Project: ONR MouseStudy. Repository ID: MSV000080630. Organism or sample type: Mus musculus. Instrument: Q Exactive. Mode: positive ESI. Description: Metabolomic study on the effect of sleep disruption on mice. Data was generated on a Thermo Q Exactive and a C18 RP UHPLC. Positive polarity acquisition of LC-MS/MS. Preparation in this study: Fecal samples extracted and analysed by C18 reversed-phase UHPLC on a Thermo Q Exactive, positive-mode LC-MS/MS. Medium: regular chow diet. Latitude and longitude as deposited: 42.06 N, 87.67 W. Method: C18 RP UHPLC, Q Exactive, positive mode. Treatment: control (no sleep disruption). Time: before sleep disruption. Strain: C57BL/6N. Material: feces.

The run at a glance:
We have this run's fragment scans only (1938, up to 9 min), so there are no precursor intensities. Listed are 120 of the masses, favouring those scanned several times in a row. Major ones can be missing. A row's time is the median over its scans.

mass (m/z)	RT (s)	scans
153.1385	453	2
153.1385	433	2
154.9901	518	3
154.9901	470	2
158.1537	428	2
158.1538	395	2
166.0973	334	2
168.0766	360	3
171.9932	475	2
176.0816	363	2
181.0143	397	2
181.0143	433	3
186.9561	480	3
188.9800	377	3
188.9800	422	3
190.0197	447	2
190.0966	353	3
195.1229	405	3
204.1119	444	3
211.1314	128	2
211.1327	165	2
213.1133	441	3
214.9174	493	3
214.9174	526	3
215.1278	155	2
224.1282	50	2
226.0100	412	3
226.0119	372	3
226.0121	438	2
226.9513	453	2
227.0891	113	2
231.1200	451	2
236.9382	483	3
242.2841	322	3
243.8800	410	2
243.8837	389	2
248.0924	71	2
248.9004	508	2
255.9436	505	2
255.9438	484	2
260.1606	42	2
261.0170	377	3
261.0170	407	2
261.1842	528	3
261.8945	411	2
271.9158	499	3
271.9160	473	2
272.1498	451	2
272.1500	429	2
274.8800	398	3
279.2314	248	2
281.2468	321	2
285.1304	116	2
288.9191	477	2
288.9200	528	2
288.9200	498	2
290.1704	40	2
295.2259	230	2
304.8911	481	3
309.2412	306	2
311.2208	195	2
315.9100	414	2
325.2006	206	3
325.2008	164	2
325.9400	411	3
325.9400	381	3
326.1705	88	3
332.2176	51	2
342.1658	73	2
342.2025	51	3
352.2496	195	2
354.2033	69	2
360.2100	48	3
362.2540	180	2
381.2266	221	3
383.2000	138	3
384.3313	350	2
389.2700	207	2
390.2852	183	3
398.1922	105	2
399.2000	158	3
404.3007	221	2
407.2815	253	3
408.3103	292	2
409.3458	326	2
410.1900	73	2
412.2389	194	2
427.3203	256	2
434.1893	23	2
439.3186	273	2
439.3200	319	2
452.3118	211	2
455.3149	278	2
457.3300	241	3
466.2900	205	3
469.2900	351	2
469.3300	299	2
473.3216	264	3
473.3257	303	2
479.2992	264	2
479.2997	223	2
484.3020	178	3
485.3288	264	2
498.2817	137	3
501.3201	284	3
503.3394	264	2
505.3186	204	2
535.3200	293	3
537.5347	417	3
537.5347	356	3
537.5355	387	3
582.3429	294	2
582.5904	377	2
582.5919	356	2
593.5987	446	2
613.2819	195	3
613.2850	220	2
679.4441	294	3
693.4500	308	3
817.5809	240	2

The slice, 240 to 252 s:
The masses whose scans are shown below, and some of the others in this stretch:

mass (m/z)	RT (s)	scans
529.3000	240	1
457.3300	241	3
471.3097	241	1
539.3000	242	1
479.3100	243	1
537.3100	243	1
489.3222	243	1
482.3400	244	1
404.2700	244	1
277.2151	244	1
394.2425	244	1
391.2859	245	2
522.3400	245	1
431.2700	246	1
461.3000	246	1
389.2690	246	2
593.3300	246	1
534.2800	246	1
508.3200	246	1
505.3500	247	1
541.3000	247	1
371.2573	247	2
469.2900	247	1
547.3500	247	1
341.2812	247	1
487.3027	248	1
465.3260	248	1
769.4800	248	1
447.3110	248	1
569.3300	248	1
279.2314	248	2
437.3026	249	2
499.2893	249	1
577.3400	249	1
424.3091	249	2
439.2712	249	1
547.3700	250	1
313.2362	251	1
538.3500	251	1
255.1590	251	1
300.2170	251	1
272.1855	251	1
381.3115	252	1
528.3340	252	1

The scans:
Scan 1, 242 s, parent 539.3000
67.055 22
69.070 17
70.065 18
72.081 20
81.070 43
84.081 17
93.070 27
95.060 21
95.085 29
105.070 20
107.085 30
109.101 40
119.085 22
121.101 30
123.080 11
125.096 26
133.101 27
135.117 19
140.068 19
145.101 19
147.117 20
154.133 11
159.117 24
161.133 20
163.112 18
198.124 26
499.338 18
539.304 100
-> Fragments with one fitting formula: 161.133 C12H17+, 159.117 C12H15+, 154.133 C8H16N3+, 147.117 C11H15+, 145.101 C11H13+, 135.117 C10H15+, 119.085 C9H11+, 109.101 C8H13+, 107.085 C8H11+, 105.070 C8H9+, 95.085 C7H11+, 95.060 C5H7N2+, 93.070 C7H9+, 84.081 C5H10N+, 81.070 C6H9+, 72.081 C4H10N+, 70.065 C4H8N+, 69.070 C5H9+, 67.055 C5H7+. Often a marker: 84.081 (lysine or pipecolate immonium), 70.065 (proline immonium); isomers are possible. No confident formula. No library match.

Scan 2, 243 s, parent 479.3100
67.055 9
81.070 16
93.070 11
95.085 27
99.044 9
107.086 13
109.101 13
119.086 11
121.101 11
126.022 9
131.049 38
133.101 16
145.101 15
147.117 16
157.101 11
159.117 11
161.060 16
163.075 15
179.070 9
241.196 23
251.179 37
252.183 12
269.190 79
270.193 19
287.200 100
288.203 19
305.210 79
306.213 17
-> Tentative composition C26H43N2O6+. This ion alone may not settle the call. Confidence 0.85.
Peaks: 305.210 C19H29O3+; 287.200 C19H27O2+; 269.190 C19H25O+; 251.179 C19H23+; 241.196 C18H25+; 179.070 C10H11O3+; 163.075 C10H11O2+; 161.060 C10H9O2+; 159.117 C12H15+; 157.101 C12H13+; 147.117 C11H15+; 145.101 C11H13+; 131.049 C9H7O+; 119.086 C9H11+; 109.101 C8H13+; 107.086 C8H11+; 99.044 C5H7O2+; 95.085 C7H11+; 93.070 C7H9+; 81.070 C6H9+; 67.055 C5H7+

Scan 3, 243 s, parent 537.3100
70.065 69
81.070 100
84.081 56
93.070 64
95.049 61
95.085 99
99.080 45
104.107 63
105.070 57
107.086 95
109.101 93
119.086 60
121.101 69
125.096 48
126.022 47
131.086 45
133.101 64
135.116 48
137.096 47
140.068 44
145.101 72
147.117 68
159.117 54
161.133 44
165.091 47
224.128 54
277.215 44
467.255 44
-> Fragments with one fitting formula: 161.133 C12H17+, 159.117 C12H15+, 147.117 C11H15+, 145.101 C11H13+, 135.116 C10H15+, 131.086 C10H11+, 119.086 C9H11+, 109.101 C8H13+, 107.086 C8H11+, 105.070 C8H9+, 104.107 C5H14NO+, 95.085 C7H11+, 93.070 C7H9+, 84.081 C5H10N+, 81.070 C6H9+, 70.065 C4H8N+. Often a marker: 104.107 (choline), 84.081 (lysine or pipecolate immonium), 70.065 (proline immonium); isomers are possible. Ranked ion formulas (unconfirmed): C35H41N2O3+, score 0.17. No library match.

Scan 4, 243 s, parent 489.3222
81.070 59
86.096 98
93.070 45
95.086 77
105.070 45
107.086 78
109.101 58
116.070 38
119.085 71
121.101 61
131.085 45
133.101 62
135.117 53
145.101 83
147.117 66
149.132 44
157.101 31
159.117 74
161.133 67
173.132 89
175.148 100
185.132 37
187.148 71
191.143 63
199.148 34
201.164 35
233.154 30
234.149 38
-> Fragments with one fitting formula: 173.132 C13H17+, 161.133 C12H17+, 159.117 C12H15+, 157.101 C12H13+, 149.132 C11H17+, 147.117 C11H15+, 145.101 C11H13+, 135.117 C10H15+, 131.085 C10H11+, 119.085 C9H11+, 116.070 C5H10NO2+, 109.101 C8H13+, 107.086 C8H11+, 105.070 C8H9+, 95.086 C7H11+, 93.070 C7H9+, 86.096 C5H12N+, 81.070 C6H9+. Often a marker: 86.096 (leucine or isoleucine immonium); isomers are possible. No confident formula. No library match.

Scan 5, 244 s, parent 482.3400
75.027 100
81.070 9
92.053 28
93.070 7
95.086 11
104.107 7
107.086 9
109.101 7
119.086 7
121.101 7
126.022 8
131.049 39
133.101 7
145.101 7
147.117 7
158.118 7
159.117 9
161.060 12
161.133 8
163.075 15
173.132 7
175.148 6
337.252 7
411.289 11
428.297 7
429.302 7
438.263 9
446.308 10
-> Fragments with one fitting formula: 173.132 C13H17+, 161.133 C12H17+, 159.117 C12H15+, 147.117 C11H15+, 145.101 C11H13+, 119.086 C9H11+, 109.101 C8H13+, 107.086 C8H11+, 104.107 C5H14NO+, 95.086 C7H11+, 93.070 C7H9+, 81.070 C6H9+. No confident formula. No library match.

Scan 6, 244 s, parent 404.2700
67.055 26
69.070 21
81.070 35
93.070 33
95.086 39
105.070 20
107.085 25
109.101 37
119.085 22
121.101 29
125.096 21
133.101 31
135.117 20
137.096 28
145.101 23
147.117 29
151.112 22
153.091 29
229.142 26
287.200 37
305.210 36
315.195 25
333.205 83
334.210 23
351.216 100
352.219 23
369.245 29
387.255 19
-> Fragments with one fitting formula: 147.117 C11H15+, 145.101 C11H13+, 135.117 C10H15+, 119.085 C9H11+, 109.101 C8H13+, 107.085 C8H11+, 105.070 C8H9+, 95.086 C7H11+, 93.070 C7H9+, 81.070 C6H9+, 69.070 C5H9+, 67.055 C5H7+. No confident formula. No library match.

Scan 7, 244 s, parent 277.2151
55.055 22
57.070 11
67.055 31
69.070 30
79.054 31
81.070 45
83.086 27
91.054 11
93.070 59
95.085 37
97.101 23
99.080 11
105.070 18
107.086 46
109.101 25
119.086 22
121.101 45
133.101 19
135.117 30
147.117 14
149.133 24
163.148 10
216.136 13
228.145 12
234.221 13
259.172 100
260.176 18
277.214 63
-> Fragments with one fitting formula: 163.148 C12H19+, 149.133 C11H17+, 147.117 C11H15+, 135.117 C10H15+, 119.086 C9H11+, 109.101 C8H13+, 107.086 C8H11+, 105.070 C8H9+, 97.101 C7H13+, 95.085 C7H11+, 93.070 C7H9+, 91.054 C7H7+, 83.086 C6H11+, 81.070 C6H9+, 79.054 C6H7+, 69.070 C5H9+, 67.055 C5H7+, 57.070 C4H9+, 55.055 C4H7+. No confident formula. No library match.

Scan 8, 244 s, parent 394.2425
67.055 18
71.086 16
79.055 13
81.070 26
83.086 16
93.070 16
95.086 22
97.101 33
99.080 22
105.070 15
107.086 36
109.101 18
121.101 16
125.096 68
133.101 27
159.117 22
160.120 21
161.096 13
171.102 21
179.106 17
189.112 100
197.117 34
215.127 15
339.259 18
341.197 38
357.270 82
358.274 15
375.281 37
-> Tentative composition C18H36NO8+. This spectrum alone may not be enough to confirm it. Confidence 0.59.
Peaks: 341.197 C18H29O6+; 215.127 C11H19O4+; 197.117 C11H17O3+; 189.112 C9H17O4+; 179.106 C11H15O2+; 171.102 C9H15O3+; 161.096 C11H13O+; 159.117 C12H15+; 125.096 C8H13O+; 109.101 C8H13+; 107.086 C8H11+; 105.070 C8H9+; 99.080 C6H11O+; 97.101 C7H13+; 95.086 C7H11+; 93.070 C7H9+; 83.086 C6H11+; 81.070 C6H9+; 79.055 C6H7+; 71.086 C5H11+; 67.055 C5H7+

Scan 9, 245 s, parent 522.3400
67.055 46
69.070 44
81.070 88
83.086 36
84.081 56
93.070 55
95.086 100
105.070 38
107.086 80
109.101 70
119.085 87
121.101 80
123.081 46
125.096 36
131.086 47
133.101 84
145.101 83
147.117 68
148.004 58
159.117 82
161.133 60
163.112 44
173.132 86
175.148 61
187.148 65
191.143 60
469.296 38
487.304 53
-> Tentative composition C29H48NO7+. Confidence 0.77.
Peaks: 487.304 C29H43O6+; 469.296 C29H41O5+; 191.143 C13H19O+; 187.148 C14H19+; 175.148 C13H19+; 173.132 C13H17+; 163.112 C11H15O+; 161.133 C12H17+; 159.117 C12H15+; 147.117 C11H15+; 145.101 C11H13+; 131.086 C10H11+; 125.096 C8H13O+; 123.081 C8H11O+; 119.085 C9H11+; 109.101 C8H13+; 107.086 C8H11+; 105.070 C8H9+; 95.086 C7H11+; 93.070 C7H9+; 84.081 C5H10N+; 83.086 C6H11+; 81.070 C6H9+; 69.070 C5H9+; 67.055 C5H7+

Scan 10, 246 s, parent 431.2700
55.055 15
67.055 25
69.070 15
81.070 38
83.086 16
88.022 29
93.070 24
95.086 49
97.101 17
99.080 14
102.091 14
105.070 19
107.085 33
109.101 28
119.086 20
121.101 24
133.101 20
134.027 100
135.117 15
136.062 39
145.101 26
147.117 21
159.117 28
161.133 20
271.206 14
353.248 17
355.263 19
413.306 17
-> Fragments with one fitting formula: 161.133 C12H17+, 159.117 C12H15+, 147.117 C11H15+, 145.101 C11H13+, 135.117 C10H15+, 119.086 C9H11+, 109.101 C8H13+, 107.085 C8H11+, 105.070 C8H9+, 97.101 C7H13+, 95.086 C7H11+, 93.070 C7H9+, 83.086 C6H11+, 81.070 C6H9+, 69.070 C5H9+, 67.055 C5H7+, 55.055 C4H7+. No confident formula. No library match.

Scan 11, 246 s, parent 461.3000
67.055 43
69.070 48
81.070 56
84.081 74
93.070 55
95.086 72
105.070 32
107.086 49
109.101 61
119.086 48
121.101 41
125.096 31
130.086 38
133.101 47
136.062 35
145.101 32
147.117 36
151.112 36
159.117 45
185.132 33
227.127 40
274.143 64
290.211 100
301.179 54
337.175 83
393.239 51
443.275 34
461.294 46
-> The ion is C26H41N2O5+. This scan alone may not settle the call. Confidence 0.96.
Peaks: 393.239 C21H33N2O5+; 337.175 C17H25N2O5+; 301.179 C19H25O3+; 290.211 C18H28NO2+; 274.143 C16H20NO3+; 227.127 C12H19O4+; 185.132 C14H17+; 159.117 C12H15+; 151.112 C10H15O+; 147.117 C11H15+; 145.101 C11H13+; 130.086 C6H12NO2+; 125.096 C8H13O+; 119.086 C9H11+; 109.101 C8H13+; 107.086 C8H11+; 105.070 C8H9+; 95.086 C7H11+; 93.070 C7H9+; 84.081 C5H10N+; 81.070 C6H9+; 69.070 C5H9+; 67.055 C5H7+

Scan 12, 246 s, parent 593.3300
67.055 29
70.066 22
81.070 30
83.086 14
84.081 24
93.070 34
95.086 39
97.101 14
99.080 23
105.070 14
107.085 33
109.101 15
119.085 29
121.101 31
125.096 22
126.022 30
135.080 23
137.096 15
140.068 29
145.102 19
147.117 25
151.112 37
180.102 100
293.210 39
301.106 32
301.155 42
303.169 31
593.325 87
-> Fragments with one fitting formula: 147.117 C11H15+, 145.102 C11H13+, 119.085 C9H11+, 109.101 C8H13+, 107.085 C8H11+, 105.070 C8H9+, 97.101 C7H13+, 95.086 C7H11+, 93.070 C7H9+, 84.081 C5H10N+, 83.086 C6H11+, 81.070 C6H9+, 70.066 C4H8N+, 67.055 C5H7+. Often a marker: 84.081 (lysine or pipecolate immonium), 70.066 (proline immonium); isomers are possible. No confident formula. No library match.

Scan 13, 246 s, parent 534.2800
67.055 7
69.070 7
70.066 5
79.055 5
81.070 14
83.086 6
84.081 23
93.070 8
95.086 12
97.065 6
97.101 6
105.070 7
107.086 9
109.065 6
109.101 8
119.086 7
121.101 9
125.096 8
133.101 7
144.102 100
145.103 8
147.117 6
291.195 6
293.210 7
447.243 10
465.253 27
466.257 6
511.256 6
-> Fragments with one fitting formula: 147.117 C11H15+, 119.086 C9H11+, 109.101 C8H13+, 107.086 C8H11+, 105.070 C8H9+, 97.101 C7H13+, 95.086 C7H11+, 93.070 C7H9+, 84.081 C5H10N+, 83.086 C6H11+, 81.070 C6H9+, 79.055 C6H7+, 70.066 C4H8N+, 69.070 C5H9+, 67.055 C5H7+. Often a marker: 84.081 (lysine or pipecolate immonium); isomers are possible. No confident formula. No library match.

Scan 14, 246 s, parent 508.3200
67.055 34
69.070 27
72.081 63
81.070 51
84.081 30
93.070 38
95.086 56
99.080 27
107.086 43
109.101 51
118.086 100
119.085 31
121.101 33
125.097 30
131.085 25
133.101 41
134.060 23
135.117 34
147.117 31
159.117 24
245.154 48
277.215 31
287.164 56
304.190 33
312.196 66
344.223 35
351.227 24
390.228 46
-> Fragments with one fitting formula: 159.117 C12H15+, 147.117 C11H15+, 135.117 C10H15+, 131.085 C10H11+, 125.097 C8H13O+, 119.085 C9H11+, 118.086 C5H12NO2+, 109.101 C8H13+, 107.086 C8H11+, 95.086 C7H11+, 93.070 C7H9+, 84.081 C5H10N+, 81.070 C6H9+, 72.081 C4H10N+, 69.070 C5H9+, 67.055 C5H7+. Often a marker: 84.081 (lysine or pipecolate immonium); isomers are possible. Ranked ion formulas (unconfirmed): C27H46N3O4S+, score 0.10. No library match.

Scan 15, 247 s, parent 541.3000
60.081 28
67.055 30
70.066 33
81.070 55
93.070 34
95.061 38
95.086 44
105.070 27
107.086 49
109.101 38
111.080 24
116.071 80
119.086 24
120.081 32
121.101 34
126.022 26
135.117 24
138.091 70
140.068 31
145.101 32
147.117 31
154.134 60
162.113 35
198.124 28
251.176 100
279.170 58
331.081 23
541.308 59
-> Fragments with one fitting formula: 147.117 C11H15+, 145.101 C11H13+, 135.117 C10H15+, 120.081 C8H10N+, 119.086 C9H11+, 116.071 C5H10NO2+, 109.101 C8H13+, 107.086 C8H11+, 105.070 C8H9+, 95.086 C7H11+, 95.061 C5H7N2+, 93.070 C7H9+, 81.070 C6H9+, 70.066 C4H8N+, 67.055 C5H7+, 60.081 C3H10N+. Often a marker: 120.081 (phenylalanine immonium), 70.066 (proline immonium); isomers are possible. No confident formula. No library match.

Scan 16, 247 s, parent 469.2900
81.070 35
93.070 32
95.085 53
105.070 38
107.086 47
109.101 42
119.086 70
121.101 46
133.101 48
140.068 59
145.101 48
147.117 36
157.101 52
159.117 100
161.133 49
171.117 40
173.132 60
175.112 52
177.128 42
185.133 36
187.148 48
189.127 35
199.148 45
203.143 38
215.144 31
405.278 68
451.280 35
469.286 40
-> Ion C27H42NaO5+, likely [M+Na]+ of C27H42O5; structure open. This ion alone may not settle the call. Confidence 0.77.
Peaks: 451.280 C27H40NaO4+; 405.278 C26H38NaO2+; 215.144 C15H19O+; 203.143 C14H19O+; 199.148 C15H19+; 189.127 C13H17O+; 187.148 C14H19+; 185.133 C14H17+; 177.128 C12H17O+; 175.112 C12H15O+; 173.132 C13H17+; 171.117 C13H15+; 161.133 C12H17+; 159.117 C12H15+; 157.101 C12H13+; 147.117 C11H15+; 145.101 C11H13+; 119.086 C9H11+; 109.101 C8H13+; 107.086 C8H11+; 105.070 C8H9+; 95.085 C7H11+; 93.070 C7H9+; 81.070 C6H9+

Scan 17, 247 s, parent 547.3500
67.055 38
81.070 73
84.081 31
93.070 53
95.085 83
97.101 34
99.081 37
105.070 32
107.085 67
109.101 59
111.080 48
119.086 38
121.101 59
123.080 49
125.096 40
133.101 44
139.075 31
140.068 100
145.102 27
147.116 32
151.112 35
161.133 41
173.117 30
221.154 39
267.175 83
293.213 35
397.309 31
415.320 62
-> Fragments with one fitting formula: 161.133 C12H17+, 151.112 C10H15O+, 147.116 C11H15+, 145.102 C11H13+, 119.086 C9H11+, 109.101 C8H13+, 107.085 C8H11+, 105.070 C8H9+, 97.101 C7H13+, 95.085 C7H11+, 93.070 C7H9+, 84.081 C5H10N+, 81.070 C6H9+, 67.055 C5H7+. Often a marker: 84.081 (lysine or pipecolate immonium); isomers are possible. No confident formula. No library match.

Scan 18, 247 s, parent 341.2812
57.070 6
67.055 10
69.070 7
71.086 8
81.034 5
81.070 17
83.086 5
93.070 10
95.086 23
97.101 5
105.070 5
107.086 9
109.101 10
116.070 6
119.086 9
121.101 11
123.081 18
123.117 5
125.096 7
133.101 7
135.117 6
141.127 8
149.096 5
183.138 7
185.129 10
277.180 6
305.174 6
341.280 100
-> Fragments with one fitting formula: 135.117 C10H15+, 123.117 C9H15+, 119.086 C9H11+, 116.070 C5H10NO2+, 109.101 C8H13+, 107.086 C8H11+, 105.070 C8H9+, 97.101 C7H13+, 95.086 C7H11+, 93.070 C7H9+, 83.086 C6H11+, 81.070 C6H9+, 71.086 C5H11+, 69.070 C5H9+, 67.055 C5H7+, 57.070 C4H9+. Ranked ion formulas (unconfirmed): C19H37N2O3+, score 0.22. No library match.

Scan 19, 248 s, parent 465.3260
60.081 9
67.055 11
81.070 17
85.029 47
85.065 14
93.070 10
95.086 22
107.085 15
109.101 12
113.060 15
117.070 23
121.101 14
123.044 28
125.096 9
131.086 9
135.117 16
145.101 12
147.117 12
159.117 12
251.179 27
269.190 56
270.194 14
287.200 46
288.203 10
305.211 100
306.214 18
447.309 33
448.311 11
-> Fragments with one fitting formula: 159.117 C12H15+, 147.117 C11H15+, 145.101 C11H13+, 135.117 C10H15+, 131.086 C10H11+, 117.070 C9H9+, 109.101 C8H13+, 107.085 C8H11+, 95.086 C7H11+, 93.070 C7H9+, 85.029 C4H5O2+, 81.070 C6H9+, 67.055 C5H7+, 60.081 C3H10N+. Often a marker: 85.029 (the acylcarnitine marker); isomers are possible. No confident formula. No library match.

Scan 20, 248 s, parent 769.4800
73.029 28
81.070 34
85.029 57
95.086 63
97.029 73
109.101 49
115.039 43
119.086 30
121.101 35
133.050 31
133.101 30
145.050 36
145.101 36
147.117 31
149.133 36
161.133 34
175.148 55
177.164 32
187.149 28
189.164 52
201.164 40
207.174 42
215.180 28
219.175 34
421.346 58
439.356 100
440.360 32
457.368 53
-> Fragments with one fitting formula: 161.133 C12H17+, 149.133 C11H17+, 147.117 C11H15+, 145.101 C11H13+, 119.086 C9H11+, 115.039 C5H7O3+, 109.101 C8H13+, 95.086 C7H11+, 85.029 C4H5O2+, 81.070 C6H9+, 73.029 C3H5O2+. No confident formula. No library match.

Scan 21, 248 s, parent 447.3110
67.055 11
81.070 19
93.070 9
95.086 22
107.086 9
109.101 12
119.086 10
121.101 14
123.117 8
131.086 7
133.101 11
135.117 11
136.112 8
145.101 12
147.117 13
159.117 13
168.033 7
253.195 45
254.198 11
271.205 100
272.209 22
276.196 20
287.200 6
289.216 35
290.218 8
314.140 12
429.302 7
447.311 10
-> Elutes with scan 16, and the two masses fit one molecule, C27H42O5, as [M+Na]+ there and [M+H]+ here. That would make the ion C27H43O5+.
Peaks: 447.311 C27H43O5+ precursor; 429.302 C27H41O4+; 289.216 C19H29O2+; 287.200 C19H27O2+; 271.205 C19H27O+; 253.195 C19H25+; 159.117 C12H15+; 147.117 C11H15+; 145.101 C11H13+; 135.117 C10H15+; 131.086 C10H11+; 123.117 C9H15+; 119.086 C9H11+; 109.101 C8H13+; 107.086 C8H11+; 95.086 C7H11+; 93.070 C7H9+; 81.070 C6H9+; 67.055 C5H7+

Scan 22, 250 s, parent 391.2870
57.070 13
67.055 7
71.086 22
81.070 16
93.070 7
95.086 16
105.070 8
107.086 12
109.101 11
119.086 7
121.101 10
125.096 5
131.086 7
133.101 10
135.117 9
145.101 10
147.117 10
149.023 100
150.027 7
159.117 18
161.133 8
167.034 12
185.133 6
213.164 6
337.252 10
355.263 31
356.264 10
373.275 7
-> Ion C24H39O4+, likely [M+H]+ of C24H38O4; structure open. Confidence 0.82. Likely class: Steroids and steroid derivatives.
Chance of each structure for C24H38O4 [M+H]+: 3beta,7beta-Dihydroxychol-5-en-24-oic Acid, CC(CCC(=O)O)C1CCC2C3C(O)C=C4CC(O)CCC4(C)C3CCC12C, p=8%; 3beta,6beta-Dihydroxychol-4-en-24-oic Acid, CC(CCC(=O)O)C1CCC2C3CC(O)C4=CC(O)CCC4(C)C3CCC12C, p=5%; something else, p=87%
Peaks: 373.275 C24H37O3+; 355.263 C24H35O2+; 337.252 C24H33O+; 213.164 C16H21+; 185.133 C14H17+; 167.034 C8H7O4+; 161.133 C12H17+; 159.117 C12H15+; 149.023 C8H5O3+; 147.117 C11H15+; 145.101 C11H13+; 135.117 C10H15+; 131.086 C10H11+; 125.096 C8H13O+; 119.086 C9H11+; 109.101 C8H13+; 107.086 C8H11+; 105.070 C8H9+; 95.086 C7H11+; 93.070 C7H9+; 81.070 C6H9+; 71.086 C5H11+; 67.055 C5H7+; 57.070 C4H9+

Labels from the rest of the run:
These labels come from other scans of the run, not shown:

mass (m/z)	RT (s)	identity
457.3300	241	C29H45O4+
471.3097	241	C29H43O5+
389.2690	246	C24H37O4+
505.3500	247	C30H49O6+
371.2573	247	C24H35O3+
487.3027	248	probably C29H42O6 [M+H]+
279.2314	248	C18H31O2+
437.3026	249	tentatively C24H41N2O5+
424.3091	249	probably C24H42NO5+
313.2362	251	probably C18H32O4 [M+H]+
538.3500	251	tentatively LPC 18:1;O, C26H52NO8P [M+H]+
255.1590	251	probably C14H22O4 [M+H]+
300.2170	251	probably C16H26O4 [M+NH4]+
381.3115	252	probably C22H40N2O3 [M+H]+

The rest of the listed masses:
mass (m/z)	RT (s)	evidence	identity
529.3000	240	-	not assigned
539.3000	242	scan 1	not assigned
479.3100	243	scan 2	tentatively C26H43N2O6+
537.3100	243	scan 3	not assigned
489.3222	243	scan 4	not assigned
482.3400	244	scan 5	not assigned
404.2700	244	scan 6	not assigned
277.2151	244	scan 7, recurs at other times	not assigned (perhaps background, or a peak's tail)
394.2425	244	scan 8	tentatively C18H36NO8+
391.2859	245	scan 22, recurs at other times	probably C24H38O4 [M+H]+ (perhaps background, or a peak's tail)
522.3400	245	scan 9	tentatively C29H48NO7+
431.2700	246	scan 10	not assigned
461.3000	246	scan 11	probably C26H41N2O5+
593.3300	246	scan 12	not assigned
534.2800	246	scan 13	not assigned
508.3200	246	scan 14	not assigned
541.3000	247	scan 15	not assigned
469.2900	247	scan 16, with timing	probably [M+Na]+ of the molecule that gives 447.3110 (C27H42O5)
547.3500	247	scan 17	not assigned
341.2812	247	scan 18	not assigned
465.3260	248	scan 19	not assigned
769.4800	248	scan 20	not assigned
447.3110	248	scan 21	probably C27H42O5 [M+H]+
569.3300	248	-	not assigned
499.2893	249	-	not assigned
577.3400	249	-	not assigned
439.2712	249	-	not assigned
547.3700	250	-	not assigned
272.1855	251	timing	probably [M+NH4]+ of the molecule that gives 255.1590 (C14H22O4)
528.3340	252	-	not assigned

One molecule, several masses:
- At 248 s, 2 masses probably come from one molecule, C27H42O5: 447.3110 [M+H]+ and 469.2900 [M+Na]+.
- At 251 s, 2 masses probably come from one molecule, C14H22O4: 255.1590 [M+H]+ and 272.1855 [M+NH4]+.